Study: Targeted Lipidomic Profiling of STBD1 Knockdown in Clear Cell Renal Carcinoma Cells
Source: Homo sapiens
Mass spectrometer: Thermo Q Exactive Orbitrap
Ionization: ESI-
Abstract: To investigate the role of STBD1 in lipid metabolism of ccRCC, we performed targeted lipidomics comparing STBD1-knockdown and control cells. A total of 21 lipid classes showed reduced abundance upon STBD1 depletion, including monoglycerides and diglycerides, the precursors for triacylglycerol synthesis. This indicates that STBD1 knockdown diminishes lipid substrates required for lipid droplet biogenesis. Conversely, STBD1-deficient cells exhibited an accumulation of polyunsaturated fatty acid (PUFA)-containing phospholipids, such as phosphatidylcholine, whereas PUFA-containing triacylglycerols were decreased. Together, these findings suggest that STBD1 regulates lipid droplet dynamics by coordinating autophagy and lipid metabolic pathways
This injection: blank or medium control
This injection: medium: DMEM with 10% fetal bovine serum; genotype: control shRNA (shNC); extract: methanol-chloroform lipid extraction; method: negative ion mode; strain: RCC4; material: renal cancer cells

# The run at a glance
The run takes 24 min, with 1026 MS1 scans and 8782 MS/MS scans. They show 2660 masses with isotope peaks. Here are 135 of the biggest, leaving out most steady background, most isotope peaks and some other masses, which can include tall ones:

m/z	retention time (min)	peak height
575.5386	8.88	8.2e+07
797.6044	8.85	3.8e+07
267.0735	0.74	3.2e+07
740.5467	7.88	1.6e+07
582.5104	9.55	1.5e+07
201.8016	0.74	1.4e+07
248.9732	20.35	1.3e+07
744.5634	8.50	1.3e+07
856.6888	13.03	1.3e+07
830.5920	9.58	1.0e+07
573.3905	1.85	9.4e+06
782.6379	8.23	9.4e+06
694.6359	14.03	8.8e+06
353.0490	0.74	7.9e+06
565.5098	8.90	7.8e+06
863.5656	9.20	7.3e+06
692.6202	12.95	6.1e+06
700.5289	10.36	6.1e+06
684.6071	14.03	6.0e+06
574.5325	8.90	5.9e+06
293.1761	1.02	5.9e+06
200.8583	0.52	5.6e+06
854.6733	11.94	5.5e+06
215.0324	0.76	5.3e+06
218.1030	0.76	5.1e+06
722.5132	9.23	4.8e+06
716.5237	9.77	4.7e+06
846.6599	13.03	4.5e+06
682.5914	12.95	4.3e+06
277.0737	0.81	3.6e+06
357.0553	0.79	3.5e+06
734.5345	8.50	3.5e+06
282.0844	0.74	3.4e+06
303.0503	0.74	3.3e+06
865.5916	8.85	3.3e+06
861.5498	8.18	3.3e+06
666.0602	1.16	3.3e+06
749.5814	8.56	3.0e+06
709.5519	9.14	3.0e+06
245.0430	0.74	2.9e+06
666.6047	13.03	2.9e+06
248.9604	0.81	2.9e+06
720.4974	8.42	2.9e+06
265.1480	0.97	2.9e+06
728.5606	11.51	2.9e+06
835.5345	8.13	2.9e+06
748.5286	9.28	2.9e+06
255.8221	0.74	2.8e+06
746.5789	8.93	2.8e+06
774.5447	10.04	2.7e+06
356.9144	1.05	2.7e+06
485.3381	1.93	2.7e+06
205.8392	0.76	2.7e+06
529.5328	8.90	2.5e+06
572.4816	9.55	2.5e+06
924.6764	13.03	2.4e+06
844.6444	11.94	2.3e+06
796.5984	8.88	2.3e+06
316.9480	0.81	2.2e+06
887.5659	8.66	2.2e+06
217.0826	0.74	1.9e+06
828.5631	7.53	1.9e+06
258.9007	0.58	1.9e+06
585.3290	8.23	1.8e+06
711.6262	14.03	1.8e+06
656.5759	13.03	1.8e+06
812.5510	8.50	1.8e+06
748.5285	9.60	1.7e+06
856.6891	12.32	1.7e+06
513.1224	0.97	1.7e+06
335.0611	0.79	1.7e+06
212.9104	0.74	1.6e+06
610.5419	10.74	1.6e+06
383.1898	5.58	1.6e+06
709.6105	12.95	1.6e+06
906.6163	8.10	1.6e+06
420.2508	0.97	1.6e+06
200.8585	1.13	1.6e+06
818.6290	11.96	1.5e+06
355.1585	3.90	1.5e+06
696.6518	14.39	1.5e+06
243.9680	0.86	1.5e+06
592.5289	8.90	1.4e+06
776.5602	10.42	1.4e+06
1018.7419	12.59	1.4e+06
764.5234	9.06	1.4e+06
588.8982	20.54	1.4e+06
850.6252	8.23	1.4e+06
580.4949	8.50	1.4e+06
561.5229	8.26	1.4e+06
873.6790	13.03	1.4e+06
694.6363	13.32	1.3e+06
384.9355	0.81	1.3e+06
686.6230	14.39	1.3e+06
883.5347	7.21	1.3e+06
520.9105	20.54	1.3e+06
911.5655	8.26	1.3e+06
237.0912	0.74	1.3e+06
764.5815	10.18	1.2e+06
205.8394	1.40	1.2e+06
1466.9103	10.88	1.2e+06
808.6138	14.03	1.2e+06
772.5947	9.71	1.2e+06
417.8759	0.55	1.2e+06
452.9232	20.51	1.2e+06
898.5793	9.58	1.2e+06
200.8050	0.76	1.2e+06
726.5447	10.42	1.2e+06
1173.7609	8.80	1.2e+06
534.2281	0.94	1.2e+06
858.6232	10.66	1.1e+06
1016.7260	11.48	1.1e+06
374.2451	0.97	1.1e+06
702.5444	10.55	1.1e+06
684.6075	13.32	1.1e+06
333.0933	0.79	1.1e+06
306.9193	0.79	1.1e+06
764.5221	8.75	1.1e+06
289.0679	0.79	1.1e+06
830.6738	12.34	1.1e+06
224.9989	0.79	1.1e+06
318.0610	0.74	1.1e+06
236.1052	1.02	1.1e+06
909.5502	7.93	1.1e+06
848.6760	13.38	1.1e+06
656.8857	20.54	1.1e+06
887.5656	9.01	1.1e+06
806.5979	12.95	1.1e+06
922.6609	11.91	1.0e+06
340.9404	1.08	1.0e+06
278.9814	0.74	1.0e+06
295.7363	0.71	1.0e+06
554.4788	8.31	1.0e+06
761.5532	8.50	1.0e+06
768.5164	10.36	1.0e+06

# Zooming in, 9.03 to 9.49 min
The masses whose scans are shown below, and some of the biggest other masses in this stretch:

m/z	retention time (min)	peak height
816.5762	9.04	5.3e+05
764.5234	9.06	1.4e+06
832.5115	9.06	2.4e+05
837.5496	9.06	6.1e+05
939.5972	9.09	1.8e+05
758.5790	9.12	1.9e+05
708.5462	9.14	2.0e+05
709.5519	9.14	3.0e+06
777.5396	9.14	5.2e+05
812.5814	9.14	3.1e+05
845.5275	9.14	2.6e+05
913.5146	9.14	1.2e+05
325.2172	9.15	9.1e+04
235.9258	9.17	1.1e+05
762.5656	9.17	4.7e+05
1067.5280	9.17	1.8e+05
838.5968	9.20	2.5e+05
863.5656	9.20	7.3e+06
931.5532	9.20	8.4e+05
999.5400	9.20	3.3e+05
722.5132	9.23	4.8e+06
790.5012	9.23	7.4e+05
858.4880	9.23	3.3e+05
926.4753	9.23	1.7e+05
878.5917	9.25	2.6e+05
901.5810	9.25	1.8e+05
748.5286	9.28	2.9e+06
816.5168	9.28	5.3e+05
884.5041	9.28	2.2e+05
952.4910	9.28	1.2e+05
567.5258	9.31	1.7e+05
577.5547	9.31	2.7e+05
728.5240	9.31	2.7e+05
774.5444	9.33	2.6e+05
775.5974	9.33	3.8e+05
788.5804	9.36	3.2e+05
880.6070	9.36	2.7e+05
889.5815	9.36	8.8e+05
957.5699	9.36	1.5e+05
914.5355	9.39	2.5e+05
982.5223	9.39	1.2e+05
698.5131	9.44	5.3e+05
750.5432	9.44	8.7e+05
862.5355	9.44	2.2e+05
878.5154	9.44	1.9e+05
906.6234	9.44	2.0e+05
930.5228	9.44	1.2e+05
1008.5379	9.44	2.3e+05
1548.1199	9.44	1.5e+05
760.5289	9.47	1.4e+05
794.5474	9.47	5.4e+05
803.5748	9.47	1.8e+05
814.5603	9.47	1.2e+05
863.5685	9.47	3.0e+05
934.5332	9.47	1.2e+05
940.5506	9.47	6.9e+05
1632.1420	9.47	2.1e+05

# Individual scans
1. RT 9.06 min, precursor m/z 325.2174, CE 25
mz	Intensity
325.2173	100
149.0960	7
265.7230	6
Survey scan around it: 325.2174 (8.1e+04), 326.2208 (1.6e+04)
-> Composition C22H29O2-; not identified further. A better scan would help confirm this.

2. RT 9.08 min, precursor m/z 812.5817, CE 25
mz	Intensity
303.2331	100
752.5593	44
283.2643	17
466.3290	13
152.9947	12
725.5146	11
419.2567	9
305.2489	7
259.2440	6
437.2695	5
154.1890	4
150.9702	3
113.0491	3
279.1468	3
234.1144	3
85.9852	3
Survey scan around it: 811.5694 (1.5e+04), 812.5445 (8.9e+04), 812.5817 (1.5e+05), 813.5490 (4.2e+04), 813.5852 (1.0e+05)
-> Likely formula C44H82NO7P ([M+HCOO]-, ion C45H83NO9P-). Class: Glycerophospholipids.
Annotated peaks: 283.2643 = C18H35O2-; 303.2331 = C20H31O2-; 305.2489 = C20H33O2-; 419.2567 = C21H40O6P-; 437.2695 = C28H37O4-; 466.3290 = C23H49NO6P-; 725.5146 = C44H72NO5P-•; 752.5593 = C43H79NO7P- (loss of C2H4O2)

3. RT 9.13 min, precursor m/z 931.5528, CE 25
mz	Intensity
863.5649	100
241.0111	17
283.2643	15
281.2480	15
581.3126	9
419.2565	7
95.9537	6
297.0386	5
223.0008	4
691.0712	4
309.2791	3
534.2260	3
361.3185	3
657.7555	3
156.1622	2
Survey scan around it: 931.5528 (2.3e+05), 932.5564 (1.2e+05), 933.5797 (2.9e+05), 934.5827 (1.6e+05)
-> [M-H+HCOONa]- of PI 36:1, C45H85O13P. Another ion of the same compound would help confirm this.
Annotated peaks: 281.2480 = C18H33O2-; 283.2643 = C18H35O2-

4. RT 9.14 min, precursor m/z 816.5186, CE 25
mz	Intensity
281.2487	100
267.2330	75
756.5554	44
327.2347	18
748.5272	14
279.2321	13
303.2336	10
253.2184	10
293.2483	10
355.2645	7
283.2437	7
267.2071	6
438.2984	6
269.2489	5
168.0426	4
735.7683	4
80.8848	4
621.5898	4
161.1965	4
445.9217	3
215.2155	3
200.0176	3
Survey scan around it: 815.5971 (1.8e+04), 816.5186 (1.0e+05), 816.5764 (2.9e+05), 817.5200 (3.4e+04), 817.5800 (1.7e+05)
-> Tentatively the lipid PE O-38:6 (C43H76NO7P, [M-H+HCOONa]-). Another ion of the same compound would help confirm this. The spectrum may be mixed.
Annotated peaks: 267.2330 = C17H31O2-; 269.2489 = C17H33O2-; 279.2321 = C18H31O2-; 281.2487 = C18H33O2-; 283.2437 = C21H31-; 293.2483 = C19H33O2-; 303.2336 = C20H31O2-; 355.2645 = C24H35O2-

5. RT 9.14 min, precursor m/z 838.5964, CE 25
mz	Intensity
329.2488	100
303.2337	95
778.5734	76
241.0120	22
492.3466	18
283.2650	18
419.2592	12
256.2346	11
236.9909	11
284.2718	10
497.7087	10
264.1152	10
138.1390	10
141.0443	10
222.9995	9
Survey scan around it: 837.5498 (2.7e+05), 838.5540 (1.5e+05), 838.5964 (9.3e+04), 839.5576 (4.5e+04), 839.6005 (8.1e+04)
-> Likely formula C46H84NO7P ([M+HCOO]-, ion C47H85NO9P-). Class: Glycerophospholipids.
Annotated peaks: 241.0120 = C6H10O8P-; 283.2650 = C18H35O2-; 303.2337 = C20H31O2-; 329.2488 = C22H33O2-; 419.2592 = C28H35O3-; 492.3466 = C25H51NO6P-; 778.5734 = C45H81NO7P- (loss of C2H4O2)

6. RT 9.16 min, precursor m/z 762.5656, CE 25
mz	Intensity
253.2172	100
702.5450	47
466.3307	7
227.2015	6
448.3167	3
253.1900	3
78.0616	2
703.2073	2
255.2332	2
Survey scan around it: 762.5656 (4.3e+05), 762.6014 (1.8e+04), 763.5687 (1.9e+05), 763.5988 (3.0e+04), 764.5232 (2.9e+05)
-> Composition C41H81NO9P-; not identified further. Class: Glycerophospholipids.
Annotated peaks: 227.2015 = C14H27O2-; 253.2172 = C16H29O2-; 466.3307 = C23H49NO6P-; 702.5450 = C39H77NO7P- (loss of C2H4O2)

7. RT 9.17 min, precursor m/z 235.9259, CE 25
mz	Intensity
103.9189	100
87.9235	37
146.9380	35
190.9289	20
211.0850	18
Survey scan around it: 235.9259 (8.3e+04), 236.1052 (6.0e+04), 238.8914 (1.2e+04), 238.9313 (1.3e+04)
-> Likely inorganic or metal-containing ion.

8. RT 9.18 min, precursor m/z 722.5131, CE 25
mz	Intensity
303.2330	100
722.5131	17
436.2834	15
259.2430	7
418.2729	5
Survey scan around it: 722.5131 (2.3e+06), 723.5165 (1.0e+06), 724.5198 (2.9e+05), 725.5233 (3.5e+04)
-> Composition C41H73NO7P-; not identified further. Class: Glycerophospholipids.
Annotated peaks: 259.2430 = C19H31-; 303.2330 = C20H31O2-; 418.2729 = C21H41NO5P-; 436.2834 = C21H43NO6P-; 722.5131 = precursor

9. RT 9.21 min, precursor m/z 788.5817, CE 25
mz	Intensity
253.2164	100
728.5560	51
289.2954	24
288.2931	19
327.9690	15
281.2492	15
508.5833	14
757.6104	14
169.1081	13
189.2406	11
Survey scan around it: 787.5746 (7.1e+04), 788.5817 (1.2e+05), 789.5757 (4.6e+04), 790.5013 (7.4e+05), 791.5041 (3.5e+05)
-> Likely formula C42H82NO7P ([M+HCOO]-, ion C43H83NO9P-).

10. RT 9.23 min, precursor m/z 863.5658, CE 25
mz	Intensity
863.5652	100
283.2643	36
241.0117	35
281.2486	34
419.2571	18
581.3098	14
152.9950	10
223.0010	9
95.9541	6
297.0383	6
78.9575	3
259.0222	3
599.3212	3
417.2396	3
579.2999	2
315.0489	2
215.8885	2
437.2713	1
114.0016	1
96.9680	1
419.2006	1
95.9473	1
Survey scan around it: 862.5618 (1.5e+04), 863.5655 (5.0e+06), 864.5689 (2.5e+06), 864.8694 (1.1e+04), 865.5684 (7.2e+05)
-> Comes out with scan 3, and the two masses fit one molecule, C45H85O13P, as [M-H+HCOONa]- there and [M-H]- here. phosphatidylinositol; PI 18:0_18:1; C45H85O13P; [M-H]-. Chain lengths come from the fragments; sn-positions and double-bond positions are open.
Annotated peaks: 152.9950 = C3H6O5P-; 223.0010 = C6H8O7P-; 241.0117 = C6H10O8P-; 259.0222 = C6H12O9P-; 281.2486 = C18H33O2-; 283.2643 = C18H35O2-; 297.0383 = C9H14O9P-; 315.0489 = C9H16O10P-; 419.2571 = C21H40O6P-; 581.3098 = C27H50O11P-; 599.3212 = C27H52O12P-; 863.5652 = precursor

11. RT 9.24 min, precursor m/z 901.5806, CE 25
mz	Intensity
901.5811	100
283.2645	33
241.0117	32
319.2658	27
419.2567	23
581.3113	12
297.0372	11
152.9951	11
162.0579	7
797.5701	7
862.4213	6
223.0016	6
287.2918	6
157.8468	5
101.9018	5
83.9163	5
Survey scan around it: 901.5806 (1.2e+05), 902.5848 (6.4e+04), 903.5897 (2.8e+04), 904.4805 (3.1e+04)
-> Level 3: PI 18:0_21:3 | C48H87O13P | [M-H]-.
Annotated peaks: 152.9951 = C3H6O5P-; 223.0016 = C6H8O7P-; 241.0117 = C6H10O8P-; 283.2645 = C18H35O2-; 297.0372 = C9H14O9P-; 419.2567 = C21H40O6P-; 797.5701 = C45H82O9P-; 901.5811 = precursor

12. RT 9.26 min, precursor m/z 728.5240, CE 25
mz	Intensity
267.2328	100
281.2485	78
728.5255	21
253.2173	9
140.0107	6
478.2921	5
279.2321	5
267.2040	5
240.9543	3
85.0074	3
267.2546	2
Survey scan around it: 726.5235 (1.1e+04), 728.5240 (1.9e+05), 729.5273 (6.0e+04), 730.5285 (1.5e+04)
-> The fragments point to phosphatidylethanolamine: PE 17:1_18:1, C40H76NO8P, [M-H]-.
Annotated peaks: 253.2173 = C16H29O2-; 267.2328 = C17H31O2-; 279.2321 = C18H31O2-; 281.2485 = C18H33O2-; 728.5255 = precursor

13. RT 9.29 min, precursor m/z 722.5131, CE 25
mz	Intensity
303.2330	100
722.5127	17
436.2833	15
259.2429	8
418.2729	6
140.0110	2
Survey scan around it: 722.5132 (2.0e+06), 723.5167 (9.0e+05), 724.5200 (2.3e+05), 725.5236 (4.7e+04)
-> Composition C41H73NO7P-; not identified further. Class: Glycerophospholipids.
Annotated peaks: 259.2429 = C19H31-; 303.2330 = C20H31O2-; 418.2729 = C21H41NO5P-; 436.2833 = C21H43NO6P-; 722.5127 = precursor

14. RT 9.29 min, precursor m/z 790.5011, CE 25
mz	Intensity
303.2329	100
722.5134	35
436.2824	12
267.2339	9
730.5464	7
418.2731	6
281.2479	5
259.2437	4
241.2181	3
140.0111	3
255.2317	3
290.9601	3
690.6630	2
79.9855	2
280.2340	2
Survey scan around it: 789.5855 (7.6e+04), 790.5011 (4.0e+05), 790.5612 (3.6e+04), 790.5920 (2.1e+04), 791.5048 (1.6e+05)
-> Likely the lipid PE O-36:5 (C41H74NO7P, [M-H+HCOONa]-). Another ion of the same compound would help confirm this.
Annotated peaks: 281.2479 = C18H33O2-; 303.2329 = C20H31O2-; 722.5134 = C41H73NO7P- (loss of CHNaO2)

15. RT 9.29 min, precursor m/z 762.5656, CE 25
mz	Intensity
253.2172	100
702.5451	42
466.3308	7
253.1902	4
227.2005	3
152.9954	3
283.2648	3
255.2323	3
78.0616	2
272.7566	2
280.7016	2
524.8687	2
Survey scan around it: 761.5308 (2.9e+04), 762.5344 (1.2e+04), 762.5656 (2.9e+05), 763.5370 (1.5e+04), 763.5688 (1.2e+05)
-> Composition C41H81NO9P-; not identified further. Class: Glycerophospholipids.
Annotated peaks: 253.2172 = C16H29O2-; 466.3308 = C23H49NO6P-; 702.5451 = C39H77NO7P- (loss of C2H4O2)

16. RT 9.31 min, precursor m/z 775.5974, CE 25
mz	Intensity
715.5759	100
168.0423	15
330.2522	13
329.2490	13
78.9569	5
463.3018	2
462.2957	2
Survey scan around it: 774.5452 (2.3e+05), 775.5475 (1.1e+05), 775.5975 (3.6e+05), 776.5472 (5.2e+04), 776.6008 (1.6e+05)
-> [M+HCOO]- of SM 36:1;O2, C41H83N2O6P (rule-based lipid annotation).
Annotated peaks: 168.0423 = C4H11NO4P-; 329.2490 = C22H33O2-; 715.5759 = C40H80N2O6P- (loss of C2H4O2)

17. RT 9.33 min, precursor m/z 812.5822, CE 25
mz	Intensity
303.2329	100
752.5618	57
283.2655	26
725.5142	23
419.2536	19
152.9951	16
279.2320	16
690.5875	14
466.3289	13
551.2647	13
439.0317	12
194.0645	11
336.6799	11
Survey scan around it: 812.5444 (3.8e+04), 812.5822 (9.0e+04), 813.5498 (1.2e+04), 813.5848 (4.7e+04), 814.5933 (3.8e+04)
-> Composition C45H83NO9P-; not identified further. Class: Glycerophospholipids.
Annotated peaks: 152.9951 = C3H6O5P-; 279.2320 = C18H31O2-; 303.2329 = C20H31O2-; 466.3289 = C23H49NO6P-

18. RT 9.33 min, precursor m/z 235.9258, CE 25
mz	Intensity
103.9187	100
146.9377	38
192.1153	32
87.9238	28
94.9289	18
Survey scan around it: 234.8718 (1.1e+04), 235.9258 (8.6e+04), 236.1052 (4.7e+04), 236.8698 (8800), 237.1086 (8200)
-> Likely inorganic or metal-containing ion.

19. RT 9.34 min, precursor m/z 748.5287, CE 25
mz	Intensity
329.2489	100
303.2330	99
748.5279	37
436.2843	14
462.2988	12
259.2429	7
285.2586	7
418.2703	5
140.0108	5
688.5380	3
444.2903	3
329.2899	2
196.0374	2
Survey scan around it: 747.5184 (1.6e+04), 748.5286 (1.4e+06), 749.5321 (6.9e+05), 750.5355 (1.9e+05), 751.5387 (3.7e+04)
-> This mass peaks at the same time as that of scan 4, and together they fit one molecule, C43H76NO7P, as [M-H+HCOONa]- there and [M-H]- here. That would make the ion C43H75NO7P-.
Annotated peaks: 140.0108 = C2H7NO4P-; 259.2429 = C19H31-; 285.2586 = C21H33-; 303.2330 = C20H31O2-; 329.2489 = C22H33O2-; 436.2843 = C21H43NO6P-; 462.2988 = C23H45NO6P-; 748.5279 = precursor

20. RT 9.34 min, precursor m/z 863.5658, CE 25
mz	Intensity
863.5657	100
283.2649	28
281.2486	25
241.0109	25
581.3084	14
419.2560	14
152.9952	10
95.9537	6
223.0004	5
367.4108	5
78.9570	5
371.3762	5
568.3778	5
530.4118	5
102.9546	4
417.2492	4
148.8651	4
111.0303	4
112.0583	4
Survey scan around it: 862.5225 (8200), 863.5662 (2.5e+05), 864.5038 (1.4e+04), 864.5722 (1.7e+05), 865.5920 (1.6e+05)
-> This mass peaks at the same time as that of scan 3, and together they fit one molecule, C45H85O13P, as [M-H+HCOONa]- there and [M-H]- here. Lipid: PI 18:0_18:1 (C45H85O13P, [M-H]-).
Annotated peaks: 111.0303 = C2H7O5-; 152.9952 = C3H6O5P-; 223.0004 = C6H8O7P-; 241.0109 = C6H10O8P-; 281.2486 = C18H33O2-; 283.2649 = C18H35O2-; 417.2492 = C21H37O8-; 419.2560 = C21H40O6P-; 581.3084 = C27H50O11P-; 863.5657 = precursor

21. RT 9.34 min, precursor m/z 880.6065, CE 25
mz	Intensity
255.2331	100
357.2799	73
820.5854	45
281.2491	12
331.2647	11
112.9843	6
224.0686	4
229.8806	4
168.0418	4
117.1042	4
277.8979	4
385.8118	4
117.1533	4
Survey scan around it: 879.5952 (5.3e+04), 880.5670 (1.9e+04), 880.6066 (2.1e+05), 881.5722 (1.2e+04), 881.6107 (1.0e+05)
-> PC 16:0_24:5, C48H86NO8P, [M+HCOO]-; phosphatidylcholine by its class-specific fragments.
Annotated peaks: 224.0686 = C7H15NO5P-; 255.2331 = C16H31O2-; 281.2491 = C18H33O2-; 331.2647 = C22H35O2-; 357.2799 = C24H37O2-; 820.5854 = C47H83NO8P- (loss of C2H4O2)

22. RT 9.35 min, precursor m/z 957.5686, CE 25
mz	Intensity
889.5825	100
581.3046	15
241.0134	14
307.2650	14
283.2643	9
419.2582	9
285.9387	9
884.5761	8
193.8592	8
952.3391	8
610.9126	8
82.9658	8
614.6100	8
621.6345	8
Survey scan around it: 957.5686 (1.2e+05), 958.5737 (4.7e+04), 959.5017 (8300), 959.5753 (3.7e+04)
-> Composition C48H87NaO15P-; not identified further. Class: Glycerophospholipids. Another ion of the same compound would help confirm this.
Annotated peaks: 283.2643 = C18H35O2-; 307.2650 = C20H35O2-; 419.2582 = C28H35O3-; 621.6345 = C45H81-; 889.5825 = C47H86O13P- (loss of CHNaO2)

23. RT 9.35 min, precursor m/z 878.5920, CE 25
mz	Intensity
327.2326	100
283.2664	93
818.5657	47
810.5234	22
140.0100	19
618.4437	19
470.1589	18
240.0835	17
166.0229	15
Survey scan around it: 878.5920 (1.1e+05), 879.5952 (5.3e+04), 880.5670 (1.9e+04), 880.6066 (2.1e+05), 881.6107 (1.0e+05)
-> Composition C49H85NO10P-; not identified further. A better scan would help confirm this.

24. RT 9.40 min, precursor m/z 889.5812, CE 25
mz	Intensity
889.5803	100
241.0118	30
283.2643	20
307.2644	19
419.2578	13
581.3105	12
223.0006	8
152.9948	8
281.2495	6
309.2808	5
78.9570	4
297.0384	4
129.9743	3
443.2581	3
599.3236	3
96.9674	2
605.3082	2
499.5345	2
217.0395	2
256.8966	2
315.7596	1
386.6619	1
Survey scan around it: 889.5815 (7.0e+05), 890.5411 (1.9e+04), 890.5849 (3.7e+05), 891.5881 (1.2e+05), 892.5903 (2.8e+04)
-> Level 3: PI 18:0_20:2 | C47H87O13P | [M-H]-. Double-bond positions are not determined.
Annotated peaks: 152.9948 = C3H6O5P-; 223.0006 = C6H8O7P-; 241.0118 = C6H10O8P-; 283.2643 = C18H35O2-; 297.0384 = C9H14O9P-; 307.2644 = C20H35O2-; 443.2581 = C30H35O3-; 581.3105 = C27H50O11P-; 605.3082 = C29H50O11P-; 889.5803 = precursor

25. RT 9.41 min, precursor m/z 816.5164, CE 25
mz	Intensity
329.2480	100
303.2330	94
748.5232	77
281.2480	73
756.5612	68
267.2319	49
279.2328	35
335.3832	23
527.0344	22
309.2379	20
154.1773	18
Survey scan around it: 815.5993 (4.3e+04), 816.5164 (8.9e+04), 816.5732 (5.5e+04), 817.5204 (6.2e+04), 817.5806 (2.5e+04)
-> Tentatively the lipid PE O-38:6 (C43H76NO7P, [M-H+HCOONa]-). Another ion of the same compound would help confirm this.
Annotated peaks: 267.2319 = C17H31O2-; 279.2328 = C18H31O2-; 281.2480 = C18H33O2-; 303.2330 = C20H31O2-; 329.2480 = C22H33O2-

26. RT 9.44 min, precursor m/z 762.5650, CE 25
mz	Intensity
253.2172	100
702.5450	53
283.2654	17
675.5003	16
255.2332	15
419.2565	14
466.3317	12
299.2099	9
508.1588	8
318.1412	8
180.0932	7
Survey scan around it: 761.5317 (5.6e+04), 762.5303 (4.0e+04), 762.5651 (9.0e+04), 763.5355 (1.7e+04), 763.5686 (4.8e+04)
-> Composition C41H81NO9P-; not identified further. Class: Glycerophospholipids.
Annotated peaks: 253.2172 = C16H29O2-; 255.2332 = C16H31O2-; 419.2565 = C21H40O6P-; 675.5003 = C40H70NO5P-•; 702.5450 = C39H77NO7P- (loss of C2H4O2)

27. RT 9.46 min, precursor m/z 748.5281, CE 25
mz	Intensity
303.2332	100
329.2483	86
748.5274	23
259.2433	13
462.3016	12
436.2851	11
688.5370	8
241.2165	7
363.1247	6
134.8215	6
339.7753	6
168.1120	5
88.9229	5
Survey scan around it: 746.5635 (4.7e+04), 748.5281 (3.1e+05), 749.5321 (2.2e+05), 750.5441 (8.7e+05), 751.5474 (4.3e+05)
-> This mass peaks at the same time as that of scan 4, and the two masses fit one molecule, C43H76NO7P, as [M-H+HCOONa]- there and [M-H]- here. That would make the ion C43H75NO7P-.
Annotated peaks: 241.2165 = C15H29O2-; 259.2433 = C19H31-; 303.2332 = C20H31O2-; 329.2483 = C22H33O2-; 748.5274 = precursor

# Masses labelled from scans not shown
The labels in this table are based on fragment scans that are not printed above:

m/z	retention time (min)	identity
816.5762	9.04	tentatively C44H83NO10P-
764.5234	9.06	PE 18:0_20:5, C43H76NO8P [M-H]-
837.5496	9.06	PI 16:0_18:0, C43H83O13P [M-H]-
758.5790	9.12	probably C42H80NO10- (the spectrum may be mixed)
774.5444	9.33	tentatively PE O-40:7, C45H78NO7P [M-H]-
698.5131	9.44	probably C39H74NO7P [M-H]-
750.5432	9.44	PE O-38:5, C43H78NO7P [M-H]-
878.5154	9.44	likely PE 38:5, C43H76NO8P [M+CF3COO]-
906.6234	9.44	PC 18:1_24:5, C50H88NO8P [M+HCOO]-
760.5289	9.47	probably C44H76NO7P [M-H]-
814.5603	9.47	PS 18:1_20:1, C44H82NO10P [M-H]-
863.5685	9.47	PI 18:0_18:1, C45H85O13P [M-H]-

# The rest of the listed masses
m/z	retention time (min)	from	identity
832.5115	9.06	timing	probably [M-H+HCOONa]- of the molecule that gives 764.5234 (PE 18:0_20:5)
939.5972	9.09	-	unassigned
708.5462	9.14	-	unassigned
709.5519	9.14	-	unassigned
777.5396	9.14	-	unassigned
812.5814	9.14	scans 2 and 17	probably C44H82NO7P [M+HCOO]-
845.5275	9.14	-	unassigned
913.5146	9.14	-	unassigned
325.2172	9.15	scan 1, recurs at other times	probably C22H29O2- (perhaps background, or a peak's tail)
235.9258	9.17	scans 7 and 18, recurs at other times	probably an inorganic or metal-containing ion (perhaps background, or a peak's tail)
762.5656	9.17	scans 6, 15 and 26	C41H81NO9P-
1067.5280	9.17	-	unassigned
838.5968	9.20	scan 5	probably C46H84NO7P [M+HCOO]-
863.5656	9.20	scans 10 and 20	PI 18:0_18:1, C45H85O13P [M-H]-
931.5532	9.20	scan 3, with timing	probably [M-H+HCOONa]- of the molecule that gives 863.5656 (PI 18:0_18:1)
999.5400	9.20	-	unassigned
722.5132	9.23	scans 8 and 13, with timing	probably [M-H]- of the molecule that gives 790.5012 (likely PE O-36:5)
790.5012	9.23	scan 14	likely PE O-36:5, C41H74NO7P [M-H+HCOONa]-
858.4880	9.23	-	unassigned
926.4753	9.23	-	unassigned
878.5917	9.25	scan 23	probably C49H85NO10P-
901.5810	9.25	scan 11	PI 18:0_21:3, C48H87O13P [M-H]-
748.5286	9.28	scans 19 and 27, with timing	probably [M-H]- of the molecule that gives 816.5168 (tentatively PE O-38:6)
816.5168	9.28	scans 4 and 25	tentatively PE O-38:6, C43H76NO7P [M-H+HCOONa]- (the spectrum may be mixed)
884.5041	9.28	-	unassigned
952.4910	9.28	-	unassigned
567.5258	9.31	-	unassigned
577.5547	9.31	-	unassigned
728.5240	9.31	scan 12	PE 17:1_18:1, C40H76NO8P [M-H]-
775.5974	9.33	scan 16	SM 36:1;O2, C41H83N2O6P [M+HCOO]-
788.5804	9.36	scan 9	probably C42H82NO7P [M+HCOO]-
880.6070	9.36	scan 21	PC 16:0_24:5, C48H86NO8P [M+HCOO]-
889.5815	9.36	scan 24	PI 18:0_20:2, C47H87O13P [M-H]-
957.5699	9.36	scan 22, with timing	probably [M-H+HCOONa]- of the molecule that gives 889.5815 (PI 18:0_20:2)
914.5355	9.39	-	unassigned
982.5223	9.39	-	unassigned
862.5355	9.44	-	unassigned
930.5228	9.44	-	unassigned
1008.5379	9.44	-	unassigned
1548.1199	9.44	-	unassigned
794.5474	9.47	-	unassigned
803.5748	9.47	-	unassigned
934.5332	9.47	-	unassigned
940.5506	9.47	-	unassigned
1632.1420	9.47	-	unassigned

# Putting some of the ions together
- At 9.06 min, 2 masses probably come from one molecule, PE 18:0_20:5 (C43H76NO8P): 764.5234 [M-H]- and 832.5115 [M-H+HCOONa]-.
- At 9.20 min, 2 masses probably come from one molecule, PI 18:0_18:1 (C45H85O13P): 863.5656 [M-H]- and 931.5532 [M-H+HCOONa]-.
- At 9.23 min, 2 masses probably come from one molecule, likely PE O-36:5 (C41H74NO7P): 790.5012 [M-H+HCOONa]- and 722.5132 [M-H]-.
- At 9.28 min, 2 masses probably come from one molecule, tentatively PE O-38:6 (C43H76NO7P): 816.5168 [M-H+HCOONa]- and 748.5286 [M-H]-.
- At 9.36 min, 2 masses probably come from one molecule, PI 18:0_20:2 (C47H87O13P): 889.5815 [M-H]- and 957.5699 [M-H+HCOONa]-.